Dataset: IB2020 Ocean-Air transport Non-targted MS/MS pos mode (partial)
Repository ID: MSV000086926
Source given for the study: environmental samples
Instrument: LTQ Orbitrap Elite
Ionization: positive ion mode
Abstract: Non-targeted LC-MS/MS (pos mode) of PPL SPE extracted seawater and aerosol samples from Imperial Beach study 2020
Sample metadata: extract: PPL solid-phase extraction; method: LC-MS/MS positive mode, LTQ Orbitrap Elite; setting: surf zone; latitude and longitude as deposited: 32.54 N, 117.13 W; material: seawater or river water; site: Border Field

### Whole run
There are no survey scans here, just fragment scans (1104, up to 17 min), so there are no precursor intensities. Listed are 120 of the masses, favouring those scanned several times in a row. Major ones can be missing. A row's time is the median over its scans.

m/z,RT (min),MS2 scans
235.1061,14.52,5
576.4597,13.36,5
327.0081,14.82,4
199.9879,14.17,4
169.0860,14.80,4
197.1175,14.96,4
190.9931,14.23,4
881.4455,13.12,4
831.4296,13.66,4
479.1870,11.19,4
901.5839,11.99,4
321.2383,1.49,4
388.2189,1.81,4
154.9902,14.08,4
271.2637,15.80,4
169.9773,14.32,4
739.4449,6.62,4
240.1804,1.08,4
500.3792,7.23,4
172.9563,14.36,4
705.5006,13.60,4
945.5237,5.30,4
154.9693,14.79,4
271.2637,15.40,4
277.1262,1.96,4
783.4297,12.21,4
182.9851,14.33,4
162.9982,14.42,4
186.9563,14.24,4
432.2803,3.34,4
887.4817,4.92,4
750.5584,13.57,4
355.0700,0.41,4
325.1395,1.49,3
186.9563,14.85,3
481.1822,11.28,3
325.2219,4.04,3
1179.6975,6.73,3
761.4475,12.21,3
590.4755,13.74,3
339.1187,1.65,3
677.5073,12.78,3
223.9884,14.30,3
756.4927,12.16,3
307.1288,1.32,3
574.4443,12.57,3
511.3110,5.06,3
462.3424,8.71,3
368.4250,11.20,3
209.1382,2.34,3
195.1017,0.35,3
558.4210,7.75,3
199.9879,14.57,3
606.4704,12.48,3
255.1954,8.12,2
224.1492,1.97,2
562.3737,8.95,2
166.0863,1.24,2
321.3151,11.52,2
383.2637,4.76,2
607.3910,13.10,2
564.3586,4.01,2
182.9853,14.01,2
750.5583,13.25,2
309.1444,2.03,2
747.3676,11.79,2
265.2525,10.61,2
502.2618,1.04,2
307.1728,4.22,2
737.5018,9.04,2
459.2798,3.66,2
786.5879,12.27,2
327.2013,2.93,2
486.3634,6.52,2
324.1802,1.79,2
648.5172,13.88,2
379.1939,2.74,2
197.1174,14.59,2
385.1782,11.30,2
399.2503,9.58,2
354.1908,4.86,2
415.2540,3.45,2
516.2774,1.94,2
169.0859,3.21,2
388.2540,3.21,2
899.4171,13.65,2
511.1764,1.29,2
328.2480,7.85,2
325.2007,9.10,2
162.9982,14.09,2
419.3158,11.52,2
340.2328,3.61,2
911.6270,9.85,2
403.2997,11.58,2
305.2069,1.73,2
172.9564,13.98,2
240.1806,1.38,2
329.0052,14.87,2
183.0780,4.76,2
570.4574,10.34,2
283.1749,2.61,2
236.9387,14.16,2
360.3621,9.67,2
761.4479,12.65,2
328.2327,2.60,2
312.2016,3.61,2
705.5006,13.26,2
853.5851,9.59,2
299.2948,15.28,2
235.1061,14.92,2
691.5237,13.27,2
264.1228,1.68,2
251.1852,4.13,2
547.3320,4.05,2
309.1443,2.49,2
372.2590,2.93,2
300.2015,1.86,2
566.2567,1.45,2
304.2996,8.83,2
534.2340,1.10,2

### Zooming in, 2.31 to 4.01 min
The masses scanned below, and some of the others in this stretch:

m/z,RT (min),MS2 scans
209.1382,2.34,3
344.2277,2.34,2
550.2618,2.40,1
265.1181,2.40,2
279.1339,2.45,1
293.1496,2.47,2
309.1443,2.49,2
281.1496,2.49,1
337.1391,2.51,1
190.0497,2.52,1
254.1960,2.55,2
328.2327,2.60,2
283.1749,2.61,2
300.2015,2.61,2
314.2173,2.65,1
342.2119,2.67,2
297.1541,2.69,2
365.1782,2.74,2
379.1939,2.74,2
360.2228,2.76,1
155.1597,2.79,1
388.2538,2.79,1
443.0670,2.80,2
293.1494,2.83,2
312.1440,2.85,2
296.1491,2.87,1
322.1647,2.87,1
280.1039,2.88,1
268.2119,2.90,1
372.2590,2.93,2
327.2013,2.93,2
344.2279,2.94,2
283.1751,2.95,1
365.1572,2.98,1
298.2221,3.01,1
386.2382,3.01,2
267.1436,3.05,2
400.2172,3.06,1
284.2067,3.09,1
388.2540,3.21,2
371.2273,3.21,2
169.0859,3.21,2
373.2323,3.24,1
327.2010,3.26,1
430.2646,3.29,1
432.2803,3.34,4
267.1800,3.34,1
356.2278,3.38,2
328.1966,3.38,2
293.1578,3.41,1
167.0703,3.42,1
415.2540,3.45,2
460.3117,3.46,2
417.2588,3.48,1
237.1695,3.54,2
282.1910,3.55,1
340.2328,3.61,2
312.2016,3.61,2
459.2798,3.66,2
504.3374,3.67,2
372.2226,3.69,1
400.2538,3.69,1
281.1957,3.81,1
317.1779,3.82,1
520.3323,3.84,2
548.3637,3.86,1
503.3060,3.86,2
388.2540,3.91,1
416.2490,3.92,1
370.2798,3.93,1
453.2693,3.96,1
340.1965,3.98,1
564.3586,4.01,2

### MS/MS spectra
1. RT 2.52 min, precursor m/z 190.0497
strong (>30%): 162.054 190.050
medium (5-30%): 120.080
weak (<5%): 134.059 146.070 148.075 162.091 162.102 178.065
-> C10H8NO3+; most likely C10H7NO3 as [M+H]+. No structure assigned. A better scan would help confirm this. Confidence 0.85.
Chance of each structure for C10H7NO3 [M+H]+: Kynurenic acid, O=C(O)c1cc(=O)c2ccccc2[nH]1, p=0.39 | (8-hydroxyquinolin-2-yl) formate, O=COc1ccc2cccc(O)c2n1, p=0.07 | 8-hydroxy-2-methylquinoline-5,6-dione, Cc1ccc2c(n1)C(O)=CC(=O)C2=O, p=0.04 | not listed, p=0.50
Fragment ions: 190.050 C10H8NO3+ precursor | 162.054 C9H8NO2+

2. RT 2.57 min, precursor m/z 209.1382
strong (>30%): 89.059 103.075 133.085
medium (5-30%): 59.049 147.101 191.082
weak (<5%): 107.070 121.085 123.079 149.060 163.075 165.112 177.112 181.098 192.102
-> [M+H]+ of C9H20O5, probably COCCOCCOCCOCCO. Confidence 0.81.
Chance of each structure for C9H20O5 [M+H]+: COCCOCCOCCOCCO, p=0.81 | not listed, p=0.19
Fragment ions: 165.112 C7H17O4+ | 147.101 C7H15O3+ (*CCOCCOCCOC) | 133.085 C6H13O3+ | 121.085 C5H13O3+ | 103.075 C5H11O2+ (*CCOCCOC) | 89.059 C4H9O2+ | 59.049 C3H7O+

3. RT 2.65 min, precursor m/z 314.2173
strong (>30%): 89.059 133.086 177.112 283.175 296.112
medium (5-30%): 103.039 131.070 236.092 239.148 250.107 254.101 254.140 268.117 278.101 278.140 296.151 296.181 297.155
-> C13H32NO7+; most likely C13H28O7 as [M+NH4]+. No structure assigned. Confidence 0.80.
Chance of each structure for C13H28O7 [M+NH4]+: hexaethylene glycol monomethyl ether, COCCOCCOCCOCCOCCOCCO, p=0.34 | OCCCOCCOCCOCCOCCOCCO, p=0.07 | not listed, p=0.59
Fragment ions: 283.175 C12H27O7+ | 239.148 C10H23O6+ | 133.086 C6H13O3+ | 131.070 C6H11O3+ | 103.039 C4H7O3+ | 89.059 C4H9O2+

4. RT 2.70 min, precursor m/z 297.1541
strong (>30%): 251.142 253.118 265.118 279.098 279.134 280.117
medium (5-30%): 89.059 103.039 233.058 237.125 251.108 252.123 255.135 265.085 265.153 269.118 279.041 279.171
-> Small ions: 103.039 C4H7O3+, 89.059 C4H9O2+.

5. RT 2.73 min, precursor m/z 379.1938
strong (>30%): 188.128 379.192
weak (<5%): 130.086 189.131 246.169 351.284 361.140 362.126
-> The ion is C15H32NaO9+. This ion alone may not settle the call.

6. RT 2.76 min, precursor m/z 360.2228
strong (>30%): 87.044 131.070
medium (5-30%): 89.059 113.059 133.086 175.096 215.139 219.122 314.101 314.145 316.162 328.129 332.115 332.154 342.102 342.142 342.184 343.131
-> Ion formula probably C14H34NO9+. This ion alone may not settle the call. Confidence 0.84.
Fragment ions: 175.096 C8H15O4+ | 133.086 C6H13O3+ | 131.070 C6H11O3+ | 113.059 C6H9O2+ | 89.059 C4H9O2+ | 87.044 C4H7O2+

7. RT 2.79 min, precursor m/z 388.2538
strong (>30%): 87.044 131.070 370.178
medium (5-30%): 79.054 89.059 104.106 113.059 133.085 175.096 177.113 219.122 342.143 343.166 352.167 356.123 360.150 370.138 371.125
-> Ion formula probably C16H38NO9+. Confidence 0.70.
Fragment ions: 175.096 C8H15O4+ | 133.085 C6H13O3+ | 131.070 C6H11O3+ | 113.059 C6H9O2+ | 89.059 C4H9O2+ | 87.044 C4H7O2+ | 79.054 C6H7+

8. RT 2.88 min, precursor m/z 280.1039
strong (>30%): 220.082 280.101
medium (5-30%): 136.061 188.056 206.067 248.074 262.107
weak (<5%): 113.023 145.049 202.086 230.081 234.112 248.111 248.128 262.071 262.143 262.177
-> Tentative formulas, best first: C11H14N5O4+, score 0.87. Top candidate: [M+H]+ of C11H13N5O4. Under C11H14N5O4+: fragment formulas: 220.082 C9H10N5O2+, 206.067 C8H8N5O2+, 188.056 C8H6N5O+, 136.061 C5H6N5+, 113.023 C5H5O3+. Neutral losses: C2H4O2 to 220.082.

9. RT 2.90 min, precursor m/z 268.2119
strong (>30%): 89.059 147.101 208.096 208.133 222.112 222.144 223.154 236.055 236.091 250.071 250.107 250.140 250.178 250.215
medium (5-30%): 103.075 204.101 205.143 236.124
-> Neutral losses: C2H7N to 223.154.

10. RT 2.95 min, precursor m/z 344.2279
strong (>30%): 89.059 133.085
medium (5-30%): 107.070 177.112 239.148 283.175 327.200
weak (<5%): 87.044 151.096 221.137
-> Best structure, with high confidence: heptaethylene glycol, OCCOCCOCCOCCOCCOCCOCCO (C14H30O8, [M+NH4]+). Confidence 0.96. Class: Organooxygen compounds.
Chance of each structure for C14H30O8 [M+NH4]+: heptaethylene glycol, OCCOCCOCCOCCOCCOCCOCCO, p=0.96 | not listed, p=0.04
Fragment ions: 327.200 C14H31O8+ | 283.175 C12H27O7+ (*OCCOCCOCCOCCOCCOCCO) | 239.148 C10H23O6+ (*OCCOCCOCCOCCOCCO) | 177.112 C8H17O4+ (*CCOCCOCCOCCO) | 133.085 C6H13O3+ (*CCOCCOCCO) | 107.070 C4H11O3+ (*OCCOCCO) | 89.059 C4H9O2+ (*CCOCCO)

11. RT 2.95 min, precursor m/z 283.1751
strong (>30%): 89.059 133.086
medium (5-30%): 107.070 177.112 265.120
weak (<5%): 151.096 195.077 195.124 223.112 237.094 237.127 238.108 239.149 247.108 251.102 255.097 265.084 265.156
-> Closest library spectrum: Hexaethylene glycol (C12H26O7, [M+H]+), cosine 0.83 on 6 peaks; too weak to name it. Tentative formulas, best first: C12H27O7+, score 0.65. Top candidate: [M+H]+ of C12H26O7. Under C12H27O7+: assigned product ions: 177.112 C8H17O4+, 133.086 C6H13O3+, 107.070 C4H11O3+, 89.059 C4H9O2+.

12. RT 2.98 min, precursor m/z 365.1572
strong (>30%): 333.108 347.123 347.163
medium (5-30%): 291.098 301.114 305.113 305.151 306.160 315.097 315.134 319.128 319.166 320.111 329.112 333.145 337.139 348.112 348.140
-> Elutes with scan 10, and the two masses fit one molecule, C14H30O8, as [M+NH4]+ there and [M+K]+ here. Without that clue: Unassigned.

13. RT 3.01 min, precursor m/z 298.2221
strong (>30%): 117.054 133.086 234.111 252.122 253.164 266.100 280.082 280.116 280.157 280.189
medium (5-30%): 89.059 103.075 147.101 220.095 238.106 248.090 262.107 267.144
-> Ion formula probably C13H32NO6+. A better scan would help confirm this.

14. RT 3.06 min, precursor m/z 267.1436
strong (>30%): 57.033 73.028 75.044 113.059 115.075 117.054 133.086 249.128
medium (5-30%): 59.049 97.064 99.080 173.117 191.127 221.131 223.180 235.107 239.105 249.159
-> Tentative formulas, best first: C11H23O7+, score 0.73. Top candidate: [M+H]+ of C11H22O7. Under C11H23O7+: assigned ions: 191.127 C9H19O4+, 173.117 C9H17O3+, 133.086 C6H13O3+, 117.054 C5H9O3+, 115.075 C6H11O2+, 113.059 C6H9O2+, 99.080 C6H11O+, 97.064 C6H9O+, 75.044 C3H7O2+, 73.028 C3H5O2+, 59.049 C3H7O+, 57.033 C3H5O+.

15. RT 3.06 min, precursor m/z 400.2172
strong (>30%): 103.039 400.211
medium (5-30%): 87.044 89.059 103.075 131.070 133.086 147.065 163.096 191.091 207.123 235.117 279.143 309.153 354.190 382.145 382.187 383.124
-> Tentative formulas, best first: C16H34NO10+, score 0.44. Small ions: 163.096 C7H15O4+, 147.065 C6H11O4+, 133.086 C6H13O3+, 131.070 C6H11O3+, 103.075 C5H11O2+, 103.039 C4H7O3+, 89.059 C4H9O2+, 87.044 C4H7O2+.

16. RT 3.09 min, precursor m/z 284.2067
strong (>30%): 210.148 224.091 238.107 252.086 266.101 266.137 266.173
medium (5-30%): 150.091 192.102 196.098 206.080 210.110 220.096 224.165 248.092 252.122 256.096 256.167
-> Ion formula probably C12H30NO6+. This ion alone may not settle the call.

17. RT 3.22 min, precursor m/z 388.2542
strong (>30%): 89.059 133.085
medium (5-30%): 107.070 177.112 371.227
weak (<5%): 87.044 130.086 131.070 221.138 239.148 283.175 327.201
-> [M+NH4]+ of C16H34O9, probably Octaethylene glycol, OCCOCCOCCOCCOCCOCCOCCOCCO. Confidence 0.89. Class: Organooxygen compounds.
Chance of each structure for C16H34O9 [M+NH4]+: Octaethylene glycol, OCCOCCOCCOCCOCCOCCOCCOCCO, p=0.89 | not listed, p=0.11
Fragment ions: 371.227 C16H35O9+ | 177.112 C8H17O4+ (*CCOCCOCCOCCO) | 133.085 C6H13O3+ (*CCOCCOCCO) | 107.070 C4H11O3+ (*OCCOCCO) | 89.059 C4H9O2+ (*CCOCCO)

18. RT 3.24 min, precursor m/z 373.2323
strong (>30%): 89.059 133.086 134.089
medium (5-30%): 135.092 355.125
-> Small ions: 133.086 C6H13O3+, 89.059 C4H9O2+.

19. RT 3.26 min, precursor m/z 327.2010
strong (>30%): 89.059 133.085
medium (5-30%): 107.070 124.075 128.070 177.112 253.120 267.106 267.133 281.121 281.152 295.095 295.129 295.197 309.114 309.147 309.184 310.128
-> Small ions: 133.085 C6H13O3+, 128.070 C6H10NO2+, 124.075 C7H10NO+, 107.070 C4H11O3+, 89.059 C4H9O2+.

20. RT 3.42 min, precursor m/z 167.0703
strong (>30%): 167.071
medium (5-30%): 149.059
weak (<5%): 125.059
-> Ion formula probably C9H11O3+. Possibly formed in the source. Confidence 0.83.
Fragment ions: 167.071 C9H11O3+ precursor | 149.059 C9H9O2+ | 125.059 C7H9O2+

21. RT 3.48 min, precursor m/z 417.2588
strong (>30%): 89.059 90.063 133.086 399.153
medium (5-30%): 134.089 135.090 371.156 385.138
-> Small ions: 133.086 C6H13O3+, 89.059 C4H9O2+.

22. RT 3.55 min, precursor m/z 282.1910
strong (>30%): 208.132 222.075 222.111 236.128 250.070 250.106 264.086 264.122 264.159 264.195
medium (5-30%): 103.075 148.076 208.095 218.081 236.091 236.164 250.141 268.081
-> Ion formula probably C12H28NO6+. A better scan would help confirm this.

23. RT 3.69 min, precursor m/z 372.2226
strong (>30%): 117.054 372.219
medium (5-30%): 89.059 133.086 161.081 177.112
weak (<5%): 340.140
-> Tentative formulas, best first: C15H34NO9+, score 0.82. Under C15H34NO9+: fragment formulas: 177.112 C8H17O4+, 161.081 C7H13O4+, 133.086 C6H13O3+, 117.054 C5H9O3+, 89.059 C4H9O2+.

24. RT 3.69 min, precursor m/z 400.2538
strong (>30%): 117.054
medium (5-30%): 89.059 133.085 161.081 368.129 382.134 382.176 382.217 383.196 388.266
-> C17H38NO9+; most likely C17H34O9 as [M+NH4]+. No structure assigned. Confidence 0.83. Class: Carboxylic acids and derivatives.
Chance of each structure for C17H34O9 [M+NH4]+: CCOCCOCCOCCOCCOCCOCCOCC(=O)OC, p=0.50 | CCOC(=O)CCOCCOCCOCCOCCOCCOCCO, p=0.14 | not listed, p=0.36
Fragment ions: 161.081 C7H13O4+ | 133.085 C6H13O3+ | 117.054 C5H9O3+ | 89.059 C4H9O2+

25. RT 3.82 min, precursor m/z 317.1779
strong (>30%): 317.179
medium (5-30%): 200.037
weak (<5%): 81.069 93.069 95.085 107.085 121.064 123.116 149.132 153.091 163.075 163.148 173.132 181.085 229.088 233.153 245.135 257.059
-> Ion formula probably C16H29O4S+. This ion alone may not settle the call. Confidence 0.62.
Fragment ions: 317.179 C16H29O4S+ precursor | 245.135 C16H21S+ | 233.153 C15H21O2+ | 229.088 C11H17O3S+ | 181.085 C10H13O3+ | 173.132 C13H17+ | 163.148 C12H19+ | 163.075 C10H11O2+ | 153.091 C9H13O2+ | 149.132 C11H17+ | 123.116 C9H15+ | 121.064 C8H9O+ | 107.085 C8H11+ | 95.085 C7H11+ | 93.069 C7H9+ | 81.069 C6H9+

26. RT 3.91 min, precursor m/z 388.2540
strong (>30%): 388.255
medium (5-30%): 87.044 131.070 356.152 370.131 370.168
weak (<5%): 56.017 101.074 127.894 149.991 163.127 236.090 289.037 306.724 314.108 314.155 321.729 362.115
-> Ion formula probably C16H38NO9+. A better scan would help confirm this.

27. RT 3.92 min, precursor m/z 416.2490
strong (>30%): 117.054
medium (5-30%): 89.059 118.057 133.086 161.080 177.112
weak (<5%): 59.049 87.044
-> [M+NH4]+ of C17H34O10, probably COC(=O)COCCOCCOCCOCCOCCOCCOCCO. Confidence 0.70. Class: Carboxylic acids and derivatives.
Chance of each structure for C17H34O10 [M+NH4]+: COC(=O)COCCOCCOCCOCCOCCOCCOCCO, p=0.70 | O=C(O)CCOCCOCCOCCOCCOCCOCCOCCO, p=0.04 | not listed, p=0.26
Fragment ions: 177.112 C8H17O4+ (*CCOCCOCCOCCO) | 161.080 C7H13O4+ | 133.086 C6H13O3+ (*CCOCCOCCO) | 117.054 C5H9O3+ | 89.059 C4H9O2+ (*CCOCCO)

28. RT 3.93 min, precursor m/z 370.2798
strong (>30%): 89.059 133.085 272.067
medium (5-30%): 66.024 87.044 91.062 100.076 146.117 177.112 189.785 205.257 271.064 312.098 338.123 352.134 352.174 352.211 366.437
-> Ion formula probably C17H40NO7+. The call may need more than this one scan.

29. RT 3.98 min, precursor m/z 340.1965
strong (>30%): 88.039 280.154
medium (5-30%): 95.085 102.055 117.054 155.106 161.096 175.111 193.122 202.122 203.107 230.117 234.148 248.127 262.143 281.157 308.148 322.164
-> Ion formula probably C14H30NO8+. A better scan would help confirm this.

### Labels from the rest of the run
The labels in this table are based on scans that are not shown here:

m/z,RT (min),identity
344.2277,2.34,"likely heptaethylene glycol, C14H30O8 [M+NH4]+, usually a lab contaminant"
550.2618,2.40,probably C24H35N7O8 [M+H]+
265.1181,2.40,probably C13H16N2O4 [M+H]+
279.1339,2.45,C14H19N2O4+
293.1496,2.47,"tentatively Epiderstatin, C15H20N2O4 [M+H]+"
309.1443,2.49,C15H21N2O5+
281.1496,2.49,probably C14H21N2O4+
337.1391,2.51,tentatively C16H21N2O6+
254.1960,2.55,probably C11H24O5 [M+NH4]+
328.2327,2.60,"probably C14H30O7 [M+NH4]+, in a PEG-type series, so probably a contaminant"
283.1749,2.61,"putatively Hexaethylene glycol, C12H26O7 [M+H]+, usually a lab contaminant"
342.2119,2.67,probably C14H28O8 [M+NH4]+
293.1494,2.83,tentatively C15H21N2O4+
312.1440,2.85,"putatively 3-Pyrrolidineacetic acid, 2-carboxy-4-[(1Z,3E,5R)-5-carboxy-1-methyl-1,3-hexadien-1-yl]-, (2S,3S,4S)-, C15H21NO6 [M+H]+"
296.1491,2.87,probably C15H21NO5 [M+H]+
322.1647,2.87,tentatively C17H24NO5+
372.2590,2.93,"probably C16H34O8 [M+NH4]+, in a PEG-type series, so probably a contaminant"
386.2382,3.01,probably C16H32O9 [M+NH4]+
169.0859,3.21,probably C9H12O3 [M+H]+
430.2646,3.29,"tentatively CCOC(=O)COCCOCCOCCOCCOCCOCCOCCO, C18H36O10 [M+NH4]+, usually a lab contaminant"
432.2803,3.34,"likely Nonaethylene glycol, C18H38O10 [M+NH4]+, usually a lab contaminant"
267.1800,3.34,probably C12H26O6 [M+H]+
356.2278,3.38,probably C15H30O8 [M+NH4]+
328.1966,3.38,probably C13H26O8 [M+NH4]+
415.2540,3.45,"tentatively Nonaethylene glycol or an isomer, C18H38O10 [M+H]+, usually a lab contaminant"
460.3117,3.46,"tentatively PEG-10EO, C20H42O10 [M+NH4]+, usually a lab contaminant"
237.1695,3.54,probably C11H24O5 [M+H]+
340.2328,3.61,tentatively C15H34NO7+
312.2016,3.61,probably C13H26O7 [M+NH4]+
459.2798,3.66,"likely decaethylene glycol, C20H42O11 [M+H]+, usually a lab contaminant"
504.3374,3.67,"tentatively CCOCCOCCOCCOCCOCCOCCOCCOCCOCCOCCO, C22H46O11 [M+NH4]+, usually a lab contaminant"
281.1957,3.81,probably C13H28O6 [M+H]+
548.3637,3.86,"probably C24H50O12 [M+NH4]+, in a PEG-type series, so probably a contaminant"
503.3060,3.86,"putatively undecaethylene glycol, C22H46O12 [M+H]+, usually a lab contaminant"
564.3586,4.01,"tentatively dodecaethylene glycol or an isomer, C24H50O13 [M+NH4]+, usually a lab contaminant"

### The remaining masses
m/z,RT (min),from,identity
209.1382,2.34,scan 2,"likely COCCOCCOCCOCCO, C9H20O5 [M+H]+, usually a lab contaminant"
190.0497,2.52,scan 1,probably C10H7NO3 [M+H]+
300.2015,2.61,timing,"probably [M+NH4]+ of the molecule that gives 283.1749 (putatively Hexaethylene glycol), usually a lab contaminant"
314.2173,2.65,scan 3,probably C13H28O7 [M+NH4]+
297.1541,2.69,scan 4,unlabelled
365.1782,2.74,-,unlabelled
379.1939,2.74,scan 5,probably C15H32NaO9+
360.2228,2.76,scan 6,tentatively C14H34NO9+
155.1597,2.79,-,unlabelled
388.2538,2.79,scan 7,tentatively C16H38NO9+
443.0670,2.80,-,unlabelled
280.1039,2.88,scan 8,unlabelled
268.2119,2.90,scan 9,unlabelled
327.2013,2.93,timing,"probably [M+H]+ of the molecule that gives 344.2279 (heptaethylene glycol), usually a lab contaminant"
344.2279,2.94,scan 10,"heptaethylene glycol, C14H30O8 [M+NH4]+, usually a lab contaminant"
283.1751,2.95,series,"likely an ethoxylated polymer, one of a series with steps of C2H4O"
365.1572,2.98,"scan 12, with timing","probably [M+K]+ of the molecule that gives 344.2279 (heptaethylene glycol), usually a lab contaminant"
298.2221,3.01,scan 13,tentatively C13H32NO6+
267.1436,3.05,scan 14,unlabelled
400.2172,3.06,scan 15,unlabelled
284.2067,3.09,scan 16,"tentatively C12H30NO6+, in a PEG-type series, so probably a contaminant"
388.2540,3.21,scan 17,"likely Octaethylene glycol, C16H34O9 [M+NH4]+, usually a lab contaminant"
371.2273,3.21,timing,"probably [M+H]+ of the molecule that gives 388.2540 (likely Octaethylene glycol), usually a lab contaminant"
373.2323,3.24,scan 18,unlabelled
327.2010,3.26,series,"likely an ethoxylated polymer, one of a series with steps of C2H4O"
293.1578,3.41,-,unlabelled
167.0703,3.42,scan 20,tentatively C9H11O3+
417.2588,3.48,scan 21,unlabelled
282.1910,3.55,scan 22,tentatively C12H28NO6+
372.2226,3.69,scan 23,unlabelled
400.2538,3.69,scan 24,probably C17H34O9 [M+NH4]+
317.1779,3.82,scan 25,tentatively C16H29O4S+
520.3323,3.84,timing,"probably [M+NH4]+ of the molecule that gives 503.3060 (putatively undecaethylene glycol), usually a lab contaminant"
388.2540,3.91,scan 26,tentatively C16H38NO9+
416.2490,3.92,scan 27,"likely COC(=O)COCCOCCOCCOCCOCCOCCOCCO, C17H34O10 [M+NH4]+, usually a lab contaminant"
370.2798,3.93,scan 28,tentatively C17H40NO7+
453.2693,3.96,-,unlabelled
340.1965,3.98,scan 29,tentatively C14H30NO8+

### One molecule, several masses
- At 2.61 min, 2 masses probably come from one molecule, putatively Hexaethylene glycol (C12H26O7), usually a lab contaminant: 283.1749 [M+H]+ and 300.2015 [M+NH4]+.
- At 2.94 min, 3 masses probably come from one molecule, heptaethylene glycol (C14H30O8), usually a lab contaminant: 344.2279 [M+NH4]+, 327.2013 [M+H]+ and 365.1572 [M+K]+.
- At 3.21 min, 2 masses probably come from one molecule, likely Octaethylene glycol (C16H34O9), usually a lab contaminant: 388.2540 [M+NH4]+ and 371.2273 [M+H]+.
- At 3.86 min, 2 masses probably come from one molecule, putatively undecaethylene glycol (C22H46O12), usually a lab contaminant: 503.3060 [M+H]+ and 520.3323 [M+NH4]+.